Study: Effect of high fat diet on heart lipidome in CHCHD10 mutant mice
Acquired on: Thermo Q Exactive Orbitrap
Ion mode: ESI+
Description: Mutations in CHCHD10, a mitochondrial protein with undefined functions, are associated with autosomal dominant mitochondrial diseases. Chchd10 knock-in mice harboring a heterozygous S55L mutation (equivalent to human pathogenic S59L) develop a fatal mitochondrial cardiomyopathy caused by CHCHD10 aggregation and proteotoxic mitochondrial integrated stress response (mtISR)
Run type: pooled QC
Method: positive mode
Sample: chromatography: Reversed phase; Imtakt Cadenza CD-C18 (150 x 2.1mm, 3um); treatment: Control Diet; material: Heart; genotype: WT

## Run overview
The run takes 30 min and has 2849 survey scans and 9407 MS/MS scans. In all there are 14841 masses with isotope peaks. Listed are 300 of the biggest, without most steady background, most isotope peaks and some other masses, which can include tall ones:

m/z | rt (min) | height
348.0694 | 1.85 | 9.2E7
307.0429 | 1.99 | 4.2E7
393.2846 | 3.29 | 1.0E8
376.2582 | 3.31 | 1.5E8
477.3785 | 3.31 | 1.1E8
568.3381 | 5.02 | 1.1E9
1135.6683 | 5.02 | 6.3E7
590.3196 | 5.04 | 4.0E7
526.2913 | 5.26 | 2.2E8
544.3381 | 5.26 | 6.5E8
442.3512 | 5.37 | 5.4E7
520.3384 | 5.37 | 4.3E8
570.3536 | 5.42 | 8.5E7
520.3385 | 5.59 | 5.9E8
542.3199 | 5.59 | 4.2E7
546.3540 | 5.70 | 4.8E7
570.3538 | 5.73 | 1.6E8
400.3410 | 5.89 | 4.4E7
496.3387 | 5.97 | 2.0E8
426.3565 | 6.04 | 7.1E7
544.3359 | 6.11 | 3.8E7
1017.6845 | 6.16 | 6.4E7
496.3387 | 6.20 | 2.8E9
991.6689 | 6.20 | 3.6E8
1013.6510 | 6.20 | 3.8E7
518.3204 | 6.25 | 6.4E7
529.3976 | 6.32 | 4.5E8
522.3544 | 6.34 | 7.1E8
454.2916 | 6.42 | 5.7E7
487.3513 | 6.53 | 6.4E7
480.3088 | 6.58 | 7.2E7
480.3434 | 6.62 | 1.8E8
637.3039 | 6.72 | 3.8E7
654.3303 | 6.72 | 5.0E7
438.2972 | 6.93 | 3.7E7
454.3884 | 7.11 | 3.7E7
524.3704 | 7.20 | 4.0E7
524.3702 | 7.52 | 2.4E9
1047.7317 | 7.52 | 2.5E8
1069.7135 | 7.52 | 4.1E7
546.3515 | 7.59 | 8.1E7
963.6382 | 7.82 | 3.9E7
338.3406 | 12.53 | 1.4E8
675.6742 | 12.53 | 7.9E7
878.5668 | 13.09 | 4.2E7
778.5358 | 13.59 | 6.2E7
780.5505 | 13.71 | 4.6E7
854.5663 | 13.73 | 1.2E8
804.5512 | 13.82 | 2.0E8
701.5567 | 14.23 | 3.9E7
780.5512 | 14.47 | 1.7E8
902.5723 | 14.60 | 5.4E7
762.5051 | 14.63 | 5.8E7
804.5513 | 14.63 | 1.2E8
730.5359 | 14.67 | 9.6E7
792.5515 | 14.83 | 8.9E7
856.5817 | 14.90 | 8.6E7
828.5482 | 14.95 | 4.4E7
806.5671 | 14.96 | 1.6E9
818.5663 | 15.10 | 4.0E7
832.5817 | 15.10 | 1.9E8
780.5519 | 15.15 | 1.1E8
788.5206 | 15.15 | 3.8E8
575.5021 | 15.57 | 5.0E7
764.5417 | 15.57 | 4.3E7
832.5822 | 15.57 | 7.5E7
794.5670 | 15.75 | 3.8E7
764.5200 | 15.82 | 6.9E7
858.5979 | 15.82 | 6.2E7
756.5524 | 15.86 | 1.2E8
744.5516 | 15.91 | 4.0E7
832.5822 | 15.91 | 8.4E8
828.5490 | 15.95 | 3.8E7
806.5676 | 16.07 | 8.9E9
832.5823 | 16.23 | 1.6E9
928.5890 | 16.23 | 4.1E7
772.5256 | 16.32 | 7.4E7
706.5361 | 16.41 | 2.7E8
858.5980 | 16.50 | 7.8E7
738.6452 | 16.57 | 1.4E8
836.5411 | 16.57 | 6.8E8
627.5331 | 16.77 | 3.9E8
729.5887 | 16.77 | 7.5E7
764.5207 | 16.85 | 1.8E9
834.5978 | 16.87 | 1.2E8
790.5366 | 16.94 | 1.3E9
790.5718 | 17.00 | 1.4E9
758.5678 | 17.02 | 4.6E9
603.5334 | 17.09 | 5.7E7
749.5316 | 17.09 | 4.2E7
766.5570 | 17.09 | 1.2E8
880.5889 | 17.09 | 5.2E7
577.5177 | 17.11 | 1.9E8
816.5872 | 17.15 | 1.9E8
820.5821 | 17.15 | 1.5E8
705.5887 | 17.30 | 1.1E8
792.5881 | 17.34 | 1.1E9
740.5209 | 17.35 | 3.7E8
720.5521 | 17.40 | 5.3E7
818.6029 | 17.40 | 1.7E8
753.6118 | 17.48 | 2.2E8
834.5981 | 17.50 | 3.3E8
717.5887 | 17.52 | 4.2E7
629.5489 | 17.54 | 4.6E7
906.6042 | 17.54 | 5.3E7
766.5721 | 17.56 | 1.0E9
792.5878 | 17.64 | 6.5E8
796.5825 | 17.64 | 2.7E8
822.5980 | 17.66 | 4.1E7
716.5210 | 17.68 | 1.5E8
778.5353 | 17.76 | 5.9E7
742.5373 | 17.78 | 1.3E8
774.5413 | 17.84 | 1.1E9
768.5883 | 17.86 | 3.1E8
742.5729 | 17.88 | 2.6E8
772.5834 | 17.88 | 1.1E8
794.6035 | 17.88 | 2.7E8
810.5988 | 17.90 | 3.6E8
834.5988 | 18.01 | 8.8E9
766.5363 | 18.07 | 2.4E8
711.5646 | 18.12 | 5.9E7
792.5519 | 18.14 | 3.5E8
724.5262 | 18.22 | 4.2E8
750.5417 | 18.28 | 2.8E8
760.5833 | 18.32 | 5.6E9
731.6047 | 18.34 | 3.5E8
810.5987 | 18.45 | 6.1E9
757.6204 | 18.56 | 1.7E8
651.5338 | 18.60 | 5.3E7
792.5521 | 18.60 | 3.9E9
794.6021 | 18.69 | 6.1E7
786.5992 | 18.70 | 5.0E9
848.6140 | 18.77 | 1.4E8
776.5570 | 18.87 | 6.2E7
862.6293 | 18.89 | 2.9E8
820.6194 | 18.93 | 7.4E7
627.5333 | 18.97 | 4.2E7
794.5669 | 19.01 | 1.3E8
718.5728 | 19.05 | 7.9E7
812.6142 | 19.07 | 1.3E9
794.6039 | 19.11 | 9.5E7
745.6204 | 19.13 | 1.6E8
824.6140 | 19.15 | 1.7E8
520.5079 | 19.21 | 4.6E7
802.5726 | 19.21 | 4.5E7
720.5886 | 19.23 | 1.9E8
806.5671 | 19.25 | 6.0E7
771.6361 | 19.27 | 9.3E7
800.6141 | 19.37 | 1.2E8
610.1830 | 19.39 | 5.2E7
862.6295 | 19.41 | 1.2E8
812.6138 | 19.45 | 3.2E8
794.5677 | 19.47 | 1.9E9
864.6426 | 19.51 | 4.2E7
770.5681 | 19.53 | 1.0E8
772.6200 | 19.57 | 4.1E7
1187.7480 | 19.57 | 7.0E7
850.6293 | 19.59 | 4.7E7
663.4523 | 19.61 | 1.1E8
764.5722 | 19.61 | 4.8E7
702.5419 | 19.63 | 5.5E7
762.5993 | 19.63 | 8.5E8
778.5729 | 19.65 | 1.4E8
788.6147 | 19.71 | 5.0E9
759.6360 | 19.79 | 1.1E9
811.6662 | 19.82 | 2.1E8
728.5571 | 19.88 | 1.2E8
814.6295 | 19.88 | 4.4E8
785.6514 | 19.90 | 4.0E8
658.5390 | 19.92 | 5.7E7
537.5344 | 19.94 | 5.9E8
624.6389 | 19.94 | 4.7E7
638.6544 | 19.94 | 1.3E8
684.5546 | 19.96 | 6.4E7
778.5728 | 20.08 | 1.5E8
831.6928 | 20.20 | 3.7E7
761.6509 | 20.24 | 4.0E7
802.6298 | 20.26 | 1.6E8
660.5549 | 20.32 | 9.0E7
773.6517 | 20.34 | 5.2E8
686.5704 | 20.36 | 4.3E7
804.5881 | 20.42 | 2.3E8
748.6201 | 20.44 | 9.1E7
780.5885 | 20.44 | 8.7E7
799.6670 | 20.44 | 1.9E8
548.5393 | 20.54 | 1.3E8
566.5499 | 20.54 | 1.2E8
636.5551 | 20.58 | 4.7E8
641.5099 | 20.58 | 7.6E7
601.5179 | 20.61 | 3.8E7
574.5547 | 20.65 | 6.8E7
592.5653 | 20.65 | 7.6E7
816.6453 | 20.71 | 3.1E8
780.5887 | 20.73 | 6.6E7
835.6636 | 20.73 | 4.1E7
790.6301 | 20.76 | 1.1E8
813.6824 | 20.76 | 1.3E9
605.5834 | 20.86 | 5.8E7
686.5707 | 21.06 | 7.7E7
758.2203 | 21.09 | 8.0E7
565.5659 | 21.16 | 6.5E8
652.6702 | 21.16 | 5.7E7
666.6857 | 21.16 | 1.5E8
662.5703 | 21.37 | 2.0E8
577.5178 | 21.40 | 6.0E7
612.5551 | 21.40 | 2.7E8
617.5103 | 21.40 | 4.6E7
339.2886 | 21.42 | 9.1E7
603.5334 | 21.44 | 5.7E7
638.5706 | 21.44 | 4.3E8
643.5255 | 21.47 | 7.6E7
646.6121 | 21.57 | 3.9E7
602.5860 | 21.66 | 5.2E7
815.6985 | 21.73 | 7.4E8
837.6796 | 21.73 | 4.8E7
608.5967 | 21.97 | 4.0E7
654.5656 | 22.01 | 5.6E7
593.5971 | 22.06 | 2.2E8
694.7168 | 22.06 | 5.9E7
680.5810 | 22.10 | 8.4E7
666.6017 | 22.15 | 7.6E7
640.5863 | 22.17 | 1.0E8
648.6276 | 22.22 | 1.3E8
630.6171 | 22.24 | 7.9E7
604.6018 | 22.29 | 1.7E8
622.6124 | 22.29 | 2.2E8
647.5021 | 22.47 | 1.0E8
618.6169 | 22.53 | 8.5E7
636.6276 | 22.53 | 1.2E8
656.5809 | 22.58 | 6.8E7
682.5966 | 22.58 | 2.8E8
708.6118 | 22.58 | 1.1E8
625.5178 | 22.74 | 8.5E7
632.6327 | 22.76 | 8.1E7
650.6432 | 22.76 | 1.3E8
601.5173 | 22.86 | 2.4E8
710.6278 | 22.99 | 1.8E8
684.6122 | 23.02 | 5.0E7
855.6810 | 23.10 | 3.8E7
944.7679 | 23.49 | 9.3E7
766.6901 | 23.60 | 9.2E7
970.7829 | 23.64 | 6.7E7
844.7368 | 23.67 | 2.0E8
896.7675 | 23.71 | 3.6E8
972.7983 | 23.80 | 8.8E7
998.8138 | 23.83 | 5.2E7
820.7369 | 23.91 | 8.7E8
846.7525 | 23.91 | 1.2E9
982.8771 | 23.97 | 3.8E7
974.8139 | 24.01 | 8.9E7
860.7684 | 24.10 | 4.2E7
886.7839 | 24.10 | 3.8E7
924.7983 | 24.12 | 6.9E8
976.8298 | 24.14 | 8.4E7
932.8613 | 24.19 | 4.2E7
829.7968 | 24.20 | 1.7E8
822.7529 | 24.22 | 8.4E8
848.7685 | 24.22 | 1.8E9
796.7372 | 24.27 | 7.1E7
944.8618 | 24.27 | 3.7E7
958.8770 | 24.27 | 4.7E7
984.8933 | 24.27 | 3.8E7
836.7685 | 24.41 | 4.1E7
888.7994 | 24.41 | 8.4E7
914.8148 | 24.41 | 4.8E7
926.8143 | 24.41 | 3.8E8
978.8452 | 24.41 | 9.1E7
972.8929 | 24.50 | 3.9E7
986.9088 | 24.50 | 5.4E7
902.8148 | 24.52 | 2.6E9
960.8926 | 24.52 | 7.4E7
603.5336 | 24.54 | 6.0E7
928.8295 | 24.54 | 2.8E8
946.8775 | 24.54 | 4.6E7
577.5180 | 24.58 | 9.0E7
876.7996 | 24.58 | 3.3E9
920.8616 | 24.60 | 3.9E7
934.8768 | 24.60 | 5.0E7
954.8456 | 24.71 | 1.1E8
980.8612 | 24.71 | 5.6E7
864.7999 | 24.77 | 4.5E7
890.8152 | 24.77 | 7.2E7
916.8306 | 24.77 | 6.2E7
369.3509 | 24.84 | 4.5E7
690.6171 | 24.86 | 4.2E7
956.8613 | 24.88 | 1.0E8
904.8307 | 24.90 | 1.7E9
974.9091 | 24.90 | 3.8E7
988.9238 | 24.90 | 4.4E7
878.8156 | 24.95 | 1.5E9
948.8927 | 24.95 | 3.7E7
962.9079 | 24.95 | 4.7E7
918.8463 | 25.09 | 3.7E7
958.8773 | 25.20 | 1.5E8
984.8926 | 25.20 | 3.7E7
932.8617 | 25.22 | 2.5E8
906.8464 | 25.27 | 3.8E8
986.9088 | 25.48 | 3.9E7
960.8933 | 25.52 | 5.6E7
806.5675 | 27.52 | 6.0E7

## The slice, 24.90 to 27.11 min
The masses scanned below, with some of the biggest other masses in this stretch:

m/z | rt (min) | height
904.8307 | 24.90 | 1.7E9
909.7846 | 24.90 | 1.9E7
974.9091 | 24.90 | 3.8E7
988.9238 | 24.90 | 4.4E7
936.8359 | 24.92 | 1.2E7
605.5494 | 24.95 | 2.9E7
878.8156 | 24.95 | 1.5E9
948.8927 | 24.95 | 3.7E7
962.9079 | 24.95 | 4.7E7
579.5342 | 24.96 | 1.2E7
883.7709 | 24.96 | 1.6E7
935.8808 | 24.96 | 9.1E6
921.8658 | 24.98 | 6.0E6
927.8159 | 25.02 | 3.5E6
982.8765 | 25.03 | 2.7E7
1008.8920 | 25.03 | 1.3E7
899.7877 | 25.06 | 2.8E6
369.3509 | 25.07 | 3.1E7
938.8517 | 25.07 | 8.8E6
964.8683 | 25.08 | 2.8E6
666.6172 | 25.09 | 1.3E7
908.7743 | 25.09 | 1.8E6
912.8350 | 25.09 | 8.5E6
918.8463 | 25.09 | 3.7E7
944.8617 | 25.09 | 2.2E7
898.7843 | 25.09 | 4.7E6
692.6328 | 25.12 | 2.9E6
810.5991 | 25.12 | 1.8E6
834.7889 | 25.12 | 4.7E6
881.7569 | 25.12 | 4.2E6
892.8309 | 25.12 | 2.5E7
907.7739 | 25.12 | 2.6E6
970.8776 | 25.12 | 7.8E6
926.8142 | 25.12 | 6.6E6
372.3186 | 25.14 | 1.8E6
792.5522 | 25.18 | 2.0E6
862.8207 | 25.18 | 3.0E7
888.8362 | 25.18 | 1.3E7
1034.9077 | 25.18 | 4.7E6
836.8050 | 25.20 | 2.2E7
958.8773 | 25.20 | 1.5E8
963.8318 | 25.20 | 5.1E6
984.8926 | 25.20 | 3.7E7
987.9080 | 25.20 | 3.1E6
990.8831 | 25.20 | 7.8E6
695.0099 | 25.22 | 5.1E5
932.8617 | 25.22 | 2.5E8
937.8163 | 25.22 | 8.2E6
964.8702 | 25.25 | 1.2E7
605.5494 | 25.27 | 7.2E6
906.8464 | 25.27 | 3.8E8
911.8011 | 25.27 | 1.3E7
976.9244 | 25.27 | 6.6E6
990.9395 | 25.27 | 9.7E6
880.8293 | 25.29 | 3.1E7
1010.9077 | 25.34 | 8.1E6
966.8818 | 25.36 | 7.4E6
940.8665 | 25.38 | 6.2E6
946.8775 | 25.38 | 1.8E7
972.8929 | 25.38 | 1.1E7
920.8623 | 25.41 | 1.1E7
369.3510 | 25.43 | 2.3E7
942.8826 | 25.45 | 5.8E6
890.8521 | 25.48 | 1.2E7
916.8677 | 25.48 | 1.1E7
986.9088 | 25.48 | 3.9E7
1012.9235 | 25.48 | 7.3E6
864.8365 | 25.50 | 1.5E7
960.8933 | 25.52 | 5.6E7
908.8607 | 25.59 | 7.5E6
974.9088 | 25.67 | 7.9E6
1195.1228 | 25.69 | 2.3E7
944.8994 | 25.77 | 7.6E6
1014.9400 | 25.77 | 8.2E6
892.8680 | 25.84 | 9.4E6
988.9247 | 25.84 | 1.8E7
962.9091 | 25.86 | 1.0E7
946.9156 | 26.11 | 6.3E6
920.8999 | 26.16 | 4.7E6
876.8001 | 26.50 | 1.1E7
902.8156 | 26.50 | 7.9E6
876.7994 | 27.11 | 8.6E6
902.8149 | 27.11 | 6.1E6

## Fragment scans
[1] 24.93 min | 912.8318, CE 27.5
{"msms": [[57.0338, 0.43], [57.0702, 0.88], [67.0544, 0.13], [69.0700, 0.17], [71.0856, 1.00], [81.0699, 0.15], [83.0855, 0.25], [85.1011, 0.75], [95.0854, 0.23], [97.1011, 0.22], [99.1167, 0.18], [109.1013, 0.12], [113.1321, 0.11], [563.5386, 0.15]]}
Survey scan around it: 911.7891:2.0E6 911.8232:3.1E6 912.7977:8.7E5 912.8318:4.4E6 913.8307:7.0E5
Small ions: 113.1321 C8H17+, 109.1013 C8H13+, 99.1167 C7H15+, 97.1011 C7H13+, 95.0854 C7H11+, 85.1011 C6H13+, 83.0855 C6H11+, 81.0699 C6H9+, 71.0856 C5H11+, 69.0700 C5H9+, 67.0544 C5H7+, 57.0702 C4H9+, 57.0338 C3H5O+.

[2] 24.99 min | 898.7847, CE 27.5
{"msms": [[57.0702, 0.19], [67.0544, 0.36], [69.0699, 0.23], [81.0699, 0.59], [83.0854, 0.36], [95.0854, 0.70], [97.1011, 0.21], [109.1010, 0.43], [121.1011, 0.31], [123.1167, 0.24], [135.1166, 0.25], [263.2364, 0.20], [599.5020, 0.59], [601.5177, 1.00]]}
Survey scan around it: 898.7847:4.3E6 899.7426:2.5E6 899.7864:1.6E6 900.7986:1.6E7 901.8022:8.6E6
Ion formula probably C57H104NO6+.
Peak formulas, by exact mass:
601.5177 C39H69O4+
599.5020 C39H67O4+
263.2364 C18H31O+
135.1166 C10H15+
123.1167 C9H15+
121.1011 C9H13+
109.1010 C8H13+
97.1011 C7H13+
95.0854 C7H11+
83.0854 C6H11+
81.0699 C6H9+
69.0699 C5H9+
67.0544 C5H7+
57.0702 C4H9+

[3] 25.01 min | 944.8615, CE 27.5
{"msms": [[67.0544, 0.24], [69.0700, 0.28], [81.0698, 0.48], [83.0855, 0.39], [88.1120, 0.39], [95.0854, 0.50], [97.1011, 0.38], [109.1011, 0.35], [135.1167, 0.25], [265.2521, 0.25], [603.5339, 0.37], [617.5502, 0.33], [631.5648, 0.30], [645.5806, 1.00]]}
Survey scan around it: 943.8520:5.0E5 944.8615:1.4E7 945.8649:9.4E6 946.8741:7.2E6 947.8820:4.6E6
The ion is C60H114NO6+. Class: Glycerolipids.
Peak formulas, by exact mass:
645.5806 C42H77O4+
631.5648 C41H75O4+
617.5502 C40H73O4+
603.5339 C39H71O4+
265.2521 C18H33O+
135.1167 C10H15+
109.1011 C8H13+
97.1011 C7H13+
95.0854 C7H11+
83.0855 C6H11+
81.0698 C6H9+
69.0700 C5H9+
67.0544 C5H7+

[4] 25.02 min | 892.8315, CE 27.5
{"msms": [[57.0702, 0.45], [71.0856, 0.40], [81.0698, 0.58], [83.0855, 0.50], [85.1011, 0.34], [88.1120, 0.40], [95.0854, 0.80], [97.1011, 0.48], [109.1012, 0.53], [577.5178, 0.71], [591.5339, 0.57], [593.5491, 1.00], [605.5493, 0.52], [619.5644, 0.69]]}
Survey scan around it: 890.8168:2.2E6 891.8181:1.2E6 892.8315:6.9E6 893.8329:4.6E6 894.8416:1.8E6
The ion is C56H110NO6+. Class: Glycerolipids.
Peak formulas, by exact mass:
619.5644 C40H75O4+
605.5493 C39H73O4+
593.5491 C38H73O4+
591.5339 C38H71O4+
577.5178 C37H69O4+
109.1012 C8H13+
97.1011 C7H13+
95.0854 C7H11+
85.1011 C6H13+
83.0855 C6H11+
81.0698 C6H9+
71.0856 C5H11+
57.0702 C4H9+

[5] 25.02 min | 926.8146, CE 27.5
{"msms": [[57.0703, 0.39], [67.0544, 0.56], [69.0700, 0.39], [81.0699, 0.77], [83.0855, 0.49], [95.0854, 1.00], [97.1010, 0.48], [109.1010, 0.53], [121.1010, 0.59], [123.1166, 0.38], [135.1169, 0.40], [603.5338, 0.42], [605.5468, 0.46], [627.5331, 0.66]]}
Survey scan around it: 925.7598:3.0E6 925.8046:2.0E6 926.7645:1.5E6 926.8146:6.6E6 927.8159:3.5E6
Ion formula probably C57H109NNaO6+. This ion alone may not settle the call.
Peak formulas, by exact mass:
627.5331 C39H72NaO4+
605.5468 C37H74NaO4+
135.1169 C10H15+
123.1166 C9H15+
121.1010 C9H13+
109.1010 C8H13+
97.1010 C7H13+
95.0854 C7H11+
83.0855 C6H11+
81.0699 C6H9+
69.0700 C5H9+
67.0544 C5H7+
57.0703 C4H9+

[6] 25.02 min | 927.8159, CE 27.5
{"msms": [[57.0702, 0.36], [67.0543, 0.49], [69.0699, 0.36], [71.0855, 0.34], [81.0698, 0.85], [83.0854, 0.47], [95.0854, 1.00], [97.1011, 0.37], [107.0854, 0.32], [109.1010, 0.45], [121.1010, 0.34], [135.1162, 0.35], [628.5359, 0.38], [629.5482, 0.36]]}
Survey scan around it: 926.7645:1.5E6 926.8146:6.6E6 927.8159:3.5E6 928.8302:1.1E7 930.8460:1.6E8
Ion formula probably C59H108NO6+.

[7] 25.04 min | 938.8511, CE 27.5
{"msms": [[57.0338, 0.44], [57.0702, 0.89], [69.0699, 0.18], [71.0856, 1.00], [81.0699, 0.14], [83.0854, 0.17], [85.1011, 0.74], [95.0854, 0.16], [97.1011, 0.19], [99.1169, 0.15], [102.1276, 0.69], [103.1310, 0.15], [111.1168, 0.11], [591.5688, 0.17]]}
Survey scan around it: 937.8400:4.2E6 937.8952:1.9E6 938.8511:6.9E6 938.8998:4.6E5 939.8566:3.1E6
The ion is C61H112NO5+. This ion alone may not settle the call.
Peak formulas, by exact mass:
591.5688 C39H75O3+
111.1168 C8H15+
102.1276 C6H16N+
99.1169 C7H15+
97.1011 C7H13+
95.0854 C7H11+
85.1011 C6H13+
83.0854 C6H11+
81.0699 C6H9+
71.0856 C5H11+
69.0699 C5H9+
57.0702 C4H9+
57.0338 C3H5O+

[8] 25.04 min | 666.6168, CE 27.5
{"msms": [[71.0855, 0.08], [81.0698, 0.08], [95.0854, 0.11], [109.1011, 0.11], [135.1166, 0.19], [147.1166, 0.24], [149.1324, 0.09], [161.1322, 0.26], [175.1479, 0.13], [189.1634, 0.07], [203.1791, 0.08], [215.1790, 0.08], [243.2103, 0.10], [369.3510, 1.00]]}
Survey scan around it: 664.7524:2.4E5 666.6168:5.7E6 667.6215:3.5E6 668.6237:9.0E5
Fragments are those of a cholesteryl ester. Mass fits CE 18:2, C45H76O2, as [M+NH4]+.
Peak formulas, by exact mass:
369.3510 C27H45+
243.2103 C18H27+
215.1790 C16H23+
203.1791 C15H23+
189.1634 C14H21+
175.1479 C13H19+
161.1322 C12H17+
149.1324 C11H17+
147.1166 C11H15+
135.1166 C10H15+
109.1011 C8H13+
95.0854 C7H11+
81.0698 C6H9+
71.0855 C5H11+

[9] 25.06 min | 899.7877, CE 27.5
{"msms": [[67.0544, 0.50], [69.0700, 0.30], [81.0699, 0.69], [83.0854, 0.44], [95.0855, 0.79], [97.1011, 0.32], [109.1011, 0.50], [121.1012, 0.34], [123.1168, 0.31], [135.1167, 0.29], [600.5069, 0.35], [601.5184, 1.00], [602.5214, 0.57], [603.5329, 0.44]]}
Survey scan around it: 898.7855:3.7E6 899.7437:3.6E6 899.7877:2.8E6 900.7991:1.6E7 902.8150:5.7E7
Ion formula probably C57H104NO6+. The spectrum may be mixed.

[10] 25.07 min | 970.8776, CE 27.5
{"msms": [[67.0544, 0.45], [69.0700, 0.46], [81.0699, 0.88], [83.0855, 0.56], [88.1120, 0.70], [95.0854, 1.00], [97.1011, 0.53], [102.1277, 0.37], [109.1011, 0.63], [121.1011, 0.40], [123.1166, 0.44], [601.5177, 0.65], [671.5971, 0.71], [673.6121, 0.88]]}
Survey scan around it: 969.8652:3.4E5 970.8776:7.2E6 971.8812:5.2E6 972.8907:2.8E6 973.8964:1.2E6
The ion is C62H116NO6+. Class: Glycerolipids.
Peak formulas, by exact mass:
673.6121 C44H81O4+
671.5971 C44H79O4+
601.5177 C39H69O4+
123.1166 C9H15+
121.1011 C9H13+
109.1011 C8H13+
97.1011 C7H13+
95.0854 C7H11+
83.0855 C6H11+
81.0699 C6H9+
69.0700 C5H9+
67.0544 C5H7+

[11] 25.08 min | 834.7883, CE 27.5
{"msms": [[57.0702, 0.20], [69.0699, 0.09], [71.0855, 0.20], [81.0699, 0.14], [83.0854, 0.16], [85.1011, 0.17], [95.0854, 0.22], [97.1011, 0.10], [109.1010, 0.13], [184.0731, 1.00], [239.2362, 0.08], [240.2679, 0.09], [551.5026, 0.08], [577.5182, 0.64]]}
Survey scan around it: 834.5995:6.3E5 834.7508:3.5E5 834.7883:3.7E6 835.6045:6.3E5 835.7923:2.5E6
Small ions: 109.1010 C8H13+, 97.1011 C7H13+, 95.0854 C7H11+, 85.1011 C6H13+, 83.0854 C6H11+, 81.0699 C6H9+, 71.0855 C5H11+, 69.0699 C5H9+, 57.0702 C4H9+.

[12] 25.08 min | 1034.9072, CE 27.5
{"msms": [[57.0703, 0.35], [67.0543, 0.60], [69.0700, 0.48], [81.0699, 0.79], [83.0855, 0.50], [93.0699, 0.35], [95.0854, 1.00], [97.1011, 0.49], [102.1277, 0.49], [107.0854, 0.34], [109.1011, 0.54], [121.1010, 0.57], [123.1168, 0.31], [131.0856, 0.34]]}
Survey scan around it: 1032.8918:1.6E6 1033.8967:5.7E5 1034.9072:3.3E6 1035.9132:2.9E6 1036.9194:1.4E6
The ion is C67H120NO6+. Class: Glycerolipids.
Peak formulas, by exact mass:
131.0856 C10H11+
123.1168 C9H15+
121.1010 C9H13+
109.1011 C8H13+
107.0854 C8H11+
97.1011 C7H13+
95.0854 C7H11+
93.0699 C7H9+
83.0855 C6H11+
81.0699 C6H9+
69.0700 C5H9+
67.0543 C5H7+
57.0703 C4H9+

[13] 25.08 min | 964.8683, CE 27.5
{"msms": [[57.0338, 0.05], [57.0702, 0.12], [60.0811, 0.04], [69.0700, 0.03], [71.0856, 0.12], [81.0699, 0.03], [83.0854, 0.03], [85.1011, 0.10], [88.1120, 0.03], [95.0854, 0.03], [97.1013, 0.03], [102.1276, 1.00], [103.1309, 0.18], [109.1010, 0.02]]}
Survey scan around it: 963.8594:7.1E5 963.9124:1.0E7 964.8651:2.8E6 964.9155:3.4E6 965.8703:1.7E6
Ion formula probably C63H114NO5+. This ion alone may not settle the call. The spectrum may be mixed.
Peak formulas, by exact mass:
102.1276 C6H16N+
85.1011 C6H13+
71.0856 C5H11+
60.0811 C3H10N+
57.0702 C4H9+
57.0338 C3H5O+

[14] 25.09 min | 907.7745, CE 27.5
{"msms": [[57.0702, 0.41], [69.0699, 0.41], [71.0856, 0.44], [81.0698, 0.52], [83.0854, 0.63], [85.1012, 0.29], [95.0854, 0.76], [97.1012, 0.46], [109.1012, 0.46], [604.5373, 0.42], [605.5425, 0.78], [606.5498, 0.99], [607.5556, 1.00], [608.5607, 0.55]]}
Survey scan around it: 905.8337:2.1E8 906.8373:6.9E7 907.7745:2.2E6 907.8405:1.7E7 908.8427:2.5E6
Small ions: 109.1012 C8H13+, 97.1012 C7H13+, 95.0854 C7H11+, 85.1012 C6H13+, 83.0854 C6H11+, 81.0698 C6H9+, 71.0856 C5H11+, 69.0699 C5H9+, 57.0702 C4H9+. The spectrum may be mixed.

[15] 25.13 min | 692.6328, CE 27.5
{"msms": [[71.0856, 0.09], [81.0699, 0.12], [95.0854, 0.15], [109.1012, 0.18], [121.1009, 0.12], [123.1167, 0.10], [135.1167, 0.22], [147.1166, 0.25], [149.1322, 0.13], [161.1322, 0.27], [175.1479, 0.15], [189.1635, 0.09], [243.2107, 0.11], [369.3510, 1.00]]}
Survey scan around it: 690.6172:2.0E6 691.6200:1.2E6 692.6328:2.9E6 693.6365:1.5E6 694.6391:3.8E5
cholesteryl ester; CE 20:3; C47H78O2; [M+NH4]+.
Peak formulas, by exact mass:
369.3510 C27H45+
243.2107 C18H27+
189.1635 C14H21+
175.1479 C13H19+
161.1322 C12H17+
149.1322 C11H17+
147.1166 C11H15+
135.1167 C10H15+
123.1167 C9H15+
121.1009 C9H13+
109.1012 C8H13+
95.0854 C7H11+
81.0699 C6H9+
71.0856 C5H11+

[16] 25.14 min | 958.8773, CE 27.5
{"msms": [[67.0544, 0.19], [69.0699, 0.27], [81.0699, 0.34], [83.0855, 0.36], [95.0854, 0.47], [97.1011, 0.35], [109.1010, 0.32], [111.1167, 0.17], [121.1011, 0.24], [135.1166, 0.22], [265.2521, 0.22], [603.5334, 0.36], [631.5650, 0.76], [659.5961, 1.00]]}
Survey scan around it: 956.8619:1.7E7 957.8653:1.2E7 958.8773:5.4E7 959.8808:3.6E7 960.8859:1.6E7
[M+NH4]+ of TG 58:3, C61H112O6 (rule-based lipid annotation).
Peak formulas, by exact mass:
659.5961 C43H79O4+
631.5650 C41H75O4+
603.5334 C39H71O4+
265.2521 C18H33O+
135.1166 C10H15+
121.1011 C9H13+
111.1167 C8H15+
109.1010 C8H13+
97.1011 C7H13+
95.0854 C7H11+
83.0855 C6H11+
81.0699 C6H9+
69.0699 C5H9+
67.0544 C5H7+

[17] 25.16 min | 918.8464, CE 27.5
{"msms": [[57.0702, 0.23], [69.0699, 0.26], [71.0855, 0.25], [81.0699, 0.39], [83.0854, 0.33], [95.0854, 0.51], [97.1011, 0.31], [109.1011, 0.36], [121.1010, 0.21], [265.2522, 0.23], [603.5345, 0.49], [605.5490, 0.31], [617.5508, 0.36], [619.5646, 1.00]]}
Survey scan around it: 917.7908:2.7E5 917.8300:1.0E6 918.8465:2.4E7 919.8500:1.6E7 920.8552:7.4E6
The ion is C58H112NO6+. Class: Glycerolipids.
Peak formulas, by exact mass:
619.5646 C40H75O4+
617.5508 C40H73O4+
605.5490 C39H73O4+
603.5345 C39H71O4+
265.2522 C18H33O+
121.1010 C9H13+
109.1011 C8H13+
97.1011 C7H13+
95.0854 C7H11+
83.0854 C6H11+
81.0699 C6H9+
71.0855 C5H11+
69.0699 C5H9+
57.0702 C4H9+

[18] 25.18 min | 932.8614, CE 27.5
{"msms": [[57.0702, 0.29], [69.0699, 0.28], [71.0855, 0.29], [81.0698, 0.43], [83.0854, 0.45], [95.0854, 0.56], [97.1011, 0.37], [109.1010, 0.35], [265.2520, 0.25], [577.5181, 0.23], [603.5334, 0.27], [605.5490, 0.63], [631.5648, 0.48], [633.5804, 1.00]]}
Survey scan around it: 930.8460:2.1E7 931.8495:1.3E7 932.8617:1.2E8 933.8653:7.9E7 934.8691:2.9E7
[M+NH4]+ of TG 56:2, C59H110O6 (rule-based lipid annotation).
Peak formulas, by exact mass:
633.5804 C41H77O4+
631.5648 C41H75O4+
605.5490 C39H73O4+
603.5334 C39H71O4+
577.5181 C37H69O4+
265.2520 C18H33O+
109.1010 C8H13+
97.1011 C7H13+
95.0854 C7H11+
83.0854 C6H11+
81.0698 C6H9+
71.0855 C5H11+
69.0699 C5H9+
57.0702 C4H9+

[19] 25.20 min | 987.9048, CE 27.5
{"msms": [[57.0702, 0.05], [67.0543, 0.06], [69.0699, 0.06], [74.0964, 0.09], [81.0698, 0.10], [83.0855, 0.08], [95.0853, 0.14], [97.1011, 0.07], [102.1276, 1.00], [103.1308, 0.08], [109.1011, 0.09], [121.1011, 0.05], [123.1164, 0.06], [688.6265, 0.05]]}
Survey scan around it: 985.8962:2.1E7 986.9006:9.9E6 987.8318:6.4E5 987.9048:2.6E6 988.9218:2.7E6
The ion is C62H119N2O6+. This ion alone may not settle the call.
Peak formulas, by exact mass:
123.1164 C9H15+
121.1011 C9H13+
109.1011 C8H13+
102.1276 C6H16N+
97.1011 C7H13+
95.0853 C7H11+
83.0855 C6H11+
81.0698 C6H9+
74.0964 C4H12N+
69.0699 C5H9+
67.0543 C5H7+
57.0702 C4H9+

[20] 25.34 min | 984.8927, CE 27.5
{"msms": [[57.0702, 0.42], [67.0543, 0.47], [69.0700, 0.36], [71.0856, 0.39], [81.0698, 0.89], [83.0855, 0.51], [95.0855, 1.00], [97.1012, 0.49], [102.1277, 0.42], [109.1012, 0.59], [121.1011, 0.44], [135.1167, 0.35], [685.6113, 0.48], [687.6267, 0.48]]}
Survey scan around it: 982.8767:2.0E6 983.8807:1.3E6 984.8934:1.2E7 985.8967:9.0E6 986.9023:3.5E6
The ion is C63H118NO6+. Class: Glycerolipids.
Peak formulas, by exact mass:
687.6267 C45H83O4+
685.6113 C45H81O4+
135.1167 C10H15+
121.1011 C9H13+
109.1012 C8H13+
97.1012 C7H13+
95.0855 C7H11+
83.0855 C6H11+
81.0698 C6H9+
71.0856 C5H11+
69.0700 C5H9+
67.0543 C5H7+
57.0702 C4H9+

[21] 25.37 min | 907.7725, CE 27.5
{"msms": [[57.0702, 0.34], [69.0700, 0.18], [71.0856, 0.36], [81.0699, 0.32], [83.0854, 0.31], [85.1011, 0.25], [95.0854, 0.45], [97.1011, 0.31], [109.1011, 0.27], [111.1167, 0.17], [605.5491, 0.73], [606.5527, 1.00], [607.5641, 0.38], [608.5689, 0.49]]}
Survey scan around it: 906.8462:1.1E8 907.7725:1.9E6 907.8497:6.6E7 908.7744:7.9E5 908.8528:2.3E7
Small ions: 111.1167 C8H15+, 109.1011 C8H13+, 97.1011 C7H13+, 95.0854 C7H11+, 85.1011 C6H13+, 83.0854 C6H11+, 81.0699 C6H9+, 71.0856 C5H11+, 69.0700 C5H9+, 57.0702 C4H9+. The spectrum may be mixed.

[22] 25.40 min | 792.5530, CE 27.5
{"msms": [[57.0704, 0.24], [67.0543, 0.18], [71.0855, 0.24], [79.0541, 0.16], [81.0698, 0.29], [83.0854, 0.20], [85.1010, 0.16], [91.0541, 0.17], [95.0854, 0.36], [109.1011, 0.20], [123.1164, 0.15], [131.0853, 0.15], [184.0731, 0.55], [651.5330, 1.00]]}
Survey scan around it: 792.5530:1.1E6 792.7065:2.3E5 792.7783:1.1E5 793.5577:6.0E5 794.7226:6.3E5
Ion formula probably C45H79NO8P+. Class: Glycerophospholipids.
Peak formulas, by exact mass:
651.5330 C43H71O4+
131.0853 C10H11+
123.1164 C9H15+
109.1011 C8H13+
95.0854 C7H11+
91.0541 C7H7+
85.1010 C6H13+
83.0854 C6H11+
81.0698 C6H9+
79.0541 C6H7+
71.0855 C5H11+
67.0543 C5H7+
57.0704 C4H9+

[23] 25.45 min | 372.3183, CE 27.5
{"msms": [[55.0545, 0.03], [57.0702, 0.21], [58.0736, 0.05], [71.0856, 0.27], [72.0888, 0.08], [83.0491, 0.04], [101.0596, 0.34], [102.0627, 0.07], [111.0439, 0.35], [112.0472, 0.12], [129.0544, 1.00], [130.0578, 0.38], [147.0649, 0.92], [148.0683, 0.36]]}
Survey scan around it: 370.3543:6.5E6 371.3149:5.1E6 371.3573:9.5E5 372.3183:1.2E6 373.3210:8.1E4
[M+H]+ of C22H42O4, probably Di(2-ethylhexyl) adipate, CCCCC(CC)COC(=O)CCCCC(=O)OCC(CC)CCCC. Class: Fatty Acyls. The selected precursor is its M+1 isotope peak.

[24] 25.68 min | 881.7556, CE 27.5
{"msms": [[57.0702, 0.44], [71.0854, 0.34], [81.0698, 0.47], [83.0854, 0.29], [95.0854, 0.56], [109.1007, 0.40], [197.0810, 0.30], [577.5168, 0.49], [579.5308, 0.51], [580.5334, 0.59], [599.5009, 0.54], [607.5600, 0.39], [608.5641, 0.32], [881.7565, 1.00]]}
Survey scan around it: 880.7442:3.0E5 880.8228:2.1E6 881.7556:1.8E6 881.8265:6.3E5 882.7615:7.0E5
Ion formula probably C55H102NaO6+. Class: Glycerolipids. A better scan would help confirm this.
Peak formulas, by exact mass:
881.7565 precursor
579.5308 C35H72NaO4+
197.0810 C10H13O4+
109.1007 C8H13+
95.0854 C7H11+
83.0854 C6H11+
81.0698 C6H9+
71.0854 C5H11+
57.0702 C4H9+

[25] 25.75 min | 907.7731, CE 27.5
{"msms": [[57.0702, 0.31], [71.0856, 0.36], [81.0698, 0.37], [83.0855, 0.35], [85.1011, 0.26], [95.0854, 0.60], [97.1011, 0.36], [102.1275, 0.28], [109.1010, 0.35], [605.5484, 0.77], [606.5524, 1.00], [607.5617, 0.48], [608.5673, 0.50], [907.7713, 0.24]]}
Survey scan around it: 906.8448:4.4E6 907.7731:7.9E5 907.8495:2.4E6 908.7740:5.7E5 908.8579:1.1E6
Ion formula probably C59H103O6+. This ion alone may not settle the call. The spectrum may be mixed.
Peak formulas, by exact mass:
907.7713 precursor
605.5484 C39H73O4+
109.1010 C8H13+
97.1011 C7H13+
95.0854 C7H11+
85.1011 C6H13+
83.0855 C6H11+
81.0698 C6H9+
71.0856 C5H11+
57.0702 C4H9+

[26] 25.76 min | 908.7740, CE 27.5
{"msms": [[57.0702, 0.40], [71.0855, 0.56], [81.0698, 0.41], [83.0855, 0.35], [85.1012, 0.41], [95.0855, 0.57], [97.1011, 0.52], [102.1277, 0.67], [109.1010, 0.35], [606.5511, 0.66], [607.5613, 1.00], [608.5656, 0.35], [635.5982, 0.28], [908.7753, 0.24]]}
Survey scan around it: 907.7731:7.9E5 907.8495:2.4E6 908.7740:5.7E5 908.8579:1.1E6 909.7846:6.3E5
Ion formula probably C57H104NaO6+. The spectrum may be mixed.

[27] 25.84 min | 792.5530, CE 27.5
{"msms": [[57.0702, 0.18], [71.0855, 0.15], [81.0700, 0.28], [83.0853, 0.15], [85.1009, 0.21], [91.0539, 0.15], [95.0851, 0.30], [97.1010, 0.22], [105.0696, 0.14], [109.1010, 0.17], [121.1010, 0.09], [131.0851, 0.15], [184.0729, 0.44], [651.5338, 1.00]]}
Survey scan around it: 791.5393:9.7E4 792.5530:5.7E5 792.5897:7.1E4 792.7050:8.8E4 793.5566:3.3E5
Ion formula probably C45H79NO8P+. Class: Glycerophospholipids.
Peak formulas, by exact mass:
651.5338 C43H71O4+
131.0851 C10H11+
121.1010 C9H13+
109.1010 C8H13+
105.0696 C8H9+
97.1010 C7H13+
95.0851 C7H11+
91.0539 C7H7+
85.1009 C6H13+
83.0853 C6H11+
81.0700 C6H9+
71.0855 C5H11+
57.0702 C4H9+

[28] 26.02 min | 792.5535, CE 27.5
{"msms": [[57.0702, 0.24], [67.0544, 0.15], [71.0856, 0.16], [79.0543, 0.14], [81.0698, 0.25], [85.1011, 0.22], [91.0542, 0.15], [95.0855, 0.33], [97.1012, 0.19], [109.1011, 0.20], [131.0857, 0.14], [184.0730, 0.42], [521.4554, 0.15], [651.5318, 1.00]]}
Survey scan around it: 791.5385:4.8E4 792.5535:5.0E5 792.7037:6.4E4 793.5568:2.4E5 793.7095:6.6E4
Ion formula probably C45H79NO8P+. Class: Glycerophospholipids.
Peak formulas, by exact mass:
521.4554 C33H61O4+
131.0857 C10H11+
109.1011 C8H13+
97.1012 C7H13+
95.0855 C7H11+
91.0542 C7H7+
85.1011 C6H13+
81.0698 C6H9+
79.0543 C6H7+
71.0856 C5H11+
67.0544 C5H7+
57.0702 C4H9+

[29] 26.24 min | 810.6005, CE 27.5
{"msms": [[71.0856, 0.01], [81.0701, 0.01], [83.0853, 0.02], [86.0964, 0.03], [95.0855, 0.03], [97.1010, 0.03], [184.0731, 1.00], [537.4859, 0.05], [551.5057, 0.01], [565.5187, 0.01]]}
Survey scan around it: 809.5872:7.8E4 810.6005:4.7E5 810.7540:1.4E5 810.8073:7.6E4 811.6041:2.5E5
phosphatidylcholine; PC 38:4; C46H84NO8P; [M+H]+.
Peak formulas, by exact mass:
537.4859 C34H65O4+

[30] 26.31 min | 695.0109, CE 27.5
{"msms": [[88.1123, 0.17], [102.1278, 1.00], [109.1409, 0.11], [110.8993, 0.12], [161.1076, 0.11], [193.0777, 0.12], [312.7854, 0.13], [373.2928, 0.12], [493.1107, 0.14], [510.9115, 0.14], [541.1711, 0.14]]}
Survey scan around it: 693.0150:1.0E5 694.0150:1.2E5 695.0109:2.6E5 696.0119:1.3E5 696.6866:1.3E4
Small ions: 161.1076 C10H13N2+, 102.1278 C6H16N+, 88.1123 C5H14N+.

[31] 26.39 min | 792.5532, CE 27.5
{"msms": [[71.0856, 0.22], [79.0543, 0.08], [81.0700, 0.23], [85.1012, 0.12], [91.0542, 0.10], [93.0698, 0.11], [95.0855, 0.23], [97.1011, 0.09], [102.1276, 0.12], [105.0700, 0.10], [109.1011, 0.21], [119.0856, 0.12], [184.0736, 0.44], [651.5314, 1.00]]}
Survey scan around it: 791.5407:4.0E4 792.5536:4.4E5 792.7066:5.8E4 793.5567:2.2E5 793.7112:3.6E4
Ion formula probably C45H79NO8P+. Class: Glycerophospholipids.
Peak formulas, by exact mass:
119.0856 C9H11+
109.1011 C8H13+
105.0700 C8H9+
102.1276 C6H16N+
97.1011 C7H13+
95.0855 C7H11+
93.0698 C7H9+
91.0542 C7H7+
85.1012 C6H13+
81.0700 C6H9+
79.0543 C6H7+
71.0856 C5H11+

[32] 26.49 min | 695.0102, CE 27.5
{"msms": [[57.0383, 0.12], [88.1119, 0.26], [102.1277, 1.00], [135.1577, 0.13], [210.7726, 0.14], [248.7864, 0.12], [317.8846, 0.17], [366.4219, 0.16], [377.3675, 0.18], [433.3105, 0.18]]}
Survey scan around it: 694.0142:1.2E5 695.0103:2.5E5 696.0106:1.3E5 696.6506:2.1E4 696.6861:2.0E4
Small ions: 102.1277 C6H16N+, 88.1119 C5H14N+.

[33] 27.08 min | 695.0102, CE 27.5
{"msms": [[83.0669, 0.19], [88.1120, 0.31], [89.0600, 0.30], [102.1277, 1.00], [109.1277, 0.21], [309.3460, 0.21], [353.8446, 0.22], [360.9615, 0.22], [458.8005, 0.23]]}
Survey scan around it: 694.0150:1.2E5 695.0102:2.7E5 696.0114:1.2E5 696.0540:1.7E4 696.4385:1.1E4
Small ions: 102.1277 C6H16N+, 89.0600 C4H9O2+, 88.1120 C5H14N+. Commonly read as 89.0600 (polyethylene glycol unit), though other structures fit.

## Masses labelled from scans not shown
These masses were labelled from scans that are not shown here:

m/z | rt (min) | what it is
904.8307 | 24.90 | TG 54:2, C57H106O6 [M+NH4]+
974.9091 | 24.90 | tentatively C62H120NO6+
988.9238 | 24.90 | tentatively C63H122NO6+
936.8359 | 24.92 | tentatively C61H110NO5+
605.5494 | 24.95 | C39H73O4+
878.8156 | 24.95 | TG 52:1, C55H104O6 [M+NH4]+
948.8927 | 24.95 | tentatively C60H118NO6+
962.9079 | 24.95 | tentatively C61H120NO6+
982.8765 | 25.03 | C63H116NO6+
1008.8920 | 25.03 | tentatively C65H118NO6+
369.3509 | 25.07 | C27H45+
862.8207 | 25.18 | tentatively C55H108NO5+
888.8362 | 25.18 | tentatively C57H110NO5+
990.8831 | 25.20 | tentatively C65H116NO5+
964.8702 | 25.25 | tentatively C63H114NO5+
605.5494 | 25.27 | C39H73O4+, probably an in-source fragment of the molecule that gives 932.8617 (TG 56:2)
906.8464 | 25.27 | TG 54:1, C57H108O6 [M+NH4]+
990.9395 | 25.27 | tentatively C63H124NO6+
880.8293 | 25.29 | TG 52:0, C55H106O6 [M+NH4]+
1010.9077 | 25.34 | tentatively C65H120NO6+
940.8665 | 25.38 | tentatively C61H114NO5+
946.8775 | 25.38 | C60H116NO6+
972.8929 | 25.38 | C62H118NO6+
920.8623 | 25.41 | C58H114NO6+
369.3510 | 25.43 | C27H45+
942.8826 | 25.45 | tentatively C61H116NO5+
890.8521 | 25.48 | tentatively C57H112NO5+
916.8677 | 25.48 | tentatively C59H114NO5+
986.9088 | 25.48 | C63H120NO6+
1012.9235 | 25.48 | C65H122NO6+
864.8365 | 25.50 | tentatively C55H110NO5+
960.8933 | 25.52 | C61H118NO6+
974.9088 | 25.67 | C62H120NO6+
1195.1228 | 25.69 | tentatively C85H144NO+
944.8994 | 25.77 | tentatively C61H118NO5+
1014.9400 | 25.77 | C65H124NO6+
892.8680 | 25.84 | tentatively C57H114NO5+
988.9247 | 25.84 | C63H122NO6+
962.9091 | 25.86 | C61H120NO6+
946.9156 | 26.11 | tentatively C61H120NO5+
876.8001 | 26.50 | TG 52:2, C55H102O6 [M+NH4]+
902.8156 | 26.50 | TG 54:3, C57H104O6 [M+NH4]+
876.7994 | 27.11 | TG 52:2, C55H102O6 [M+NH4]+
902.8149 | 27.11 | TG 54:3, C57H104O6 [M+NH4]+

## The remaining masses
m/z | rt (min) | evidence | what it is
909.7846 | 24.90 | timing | probably [M+Na]+ of the molecule that gives 904.8307 (TG 54:2)
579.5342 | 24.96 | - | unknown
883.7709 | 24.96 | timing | probably [M+Na]+ of the molecule that gives 878.8156 (TG 52:1)
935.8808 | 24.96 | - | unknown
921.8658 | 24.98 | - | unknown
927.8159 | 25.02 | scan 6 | perhaps an isotope peak of C59H108NO6+
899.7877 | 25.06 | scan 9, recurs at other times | perhaps an isotope peak of C57H104NO6+ (perhaps background, or a peak's tail)
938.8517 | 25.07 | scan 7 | probably C61H112NO5+
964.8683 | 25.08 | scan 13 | tentatively C63H114NO5+ (the spectrum may be mixed)
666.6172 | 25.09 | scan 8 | CE 18:2, C45H76O2 [M+NH4]+
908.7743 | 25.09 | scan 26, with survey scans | probably an isotope peak of 907.7739
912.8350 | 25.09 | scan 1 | unknown
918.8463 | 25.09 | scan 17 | C58H112NO6+
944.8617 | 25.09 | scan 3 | C60H114NO6+
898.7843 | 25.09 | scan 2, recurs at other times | tentatively C57H104NO6+ (perhaps background, or a peak's tail)
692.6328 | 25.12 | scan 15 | CE 20:3, C47H78O2 [M+NH4]+
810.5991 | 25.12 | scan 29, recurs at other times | PC 38:4, C46H84NO8P [M+H]+ (perhaps background, or a peak's tail)
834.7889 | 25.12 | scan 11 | unknown
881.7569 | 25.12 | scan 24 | tentatively C55H102NaO6+
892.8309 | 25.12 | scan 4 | C56H110NO6+
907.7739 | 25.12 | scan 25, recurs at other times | tentatively C59H103O6+ (the spectrum may be mixed) (perhaps background, or a peak's tail)
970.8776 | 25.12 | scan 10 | C62H116NO6+
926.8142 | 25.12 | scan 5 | tentatively C57H109NNaO6+
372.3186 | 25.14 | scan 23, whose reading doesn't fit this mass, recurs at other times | unknown (perhaps background, or a peak's tail)
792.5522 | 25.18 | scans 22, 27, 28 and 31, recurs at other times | tentatively C45H79NO8P+ (perhaps background, or a peak's tail)
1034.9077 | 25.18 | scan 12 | C67H120NO6+
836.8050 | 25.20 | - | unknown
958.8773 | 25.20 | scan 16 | TG 58:3, C61H112O6 [M+NH4]+
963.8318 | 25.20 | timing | probably [M+Na]+ of the molecule that gives 958.8773 (TG 58:3)
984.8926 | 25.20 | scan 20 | C63H118NO6+
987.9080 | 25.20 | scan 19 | probably C62H119N2O6+
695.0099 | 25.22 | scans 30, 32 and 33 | unknown
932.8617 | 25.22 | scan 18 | TG 56:2, C59H110O6 [M+NH4]+
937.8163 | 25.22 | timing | probably [M+Na]+ of the molecule that gives 932.8617 (TG 56:2)
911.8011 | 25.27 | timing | probably [M+Na]+ of the molecule that gives 906.8464 (TG 54:1)
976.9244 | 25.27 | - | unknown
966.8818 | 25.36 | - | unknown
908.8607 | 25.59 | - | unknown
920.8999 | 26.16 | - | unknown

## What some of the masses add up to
- At 24.90 min, 2 masses probably come from one molecule, TG 54:2 (C57H106O6): 904.8307 [M+NH4]+ and 909.7846 [M+Na]+.
- At 24.95 min, 2 masses probably come from one molecule, TG 52:1 (C55H104O6): 878.8156 [M+NH4]+ and 883.7709 [M+Na]+.
- At 25.20 min, 2 masses probably come from one molecule, TG 58:3 (C61H112O6): 958.8773 [M+NH4]+ and 963.8318 [M+Na]+.
- At 25.22 min, 3 masses probably come from one molecule, TG 56:2 (C59H110O6): 932.8617 [M+NH4]+, 937.8163 [M+Na]+ and 605.5494 fragment.
- At 25.27 min, 2 masses probably come from one molecule, TG 54:1 (C57H108O6): 906.8464 [M+NH4]+ and 911.8011 [M+Na]+.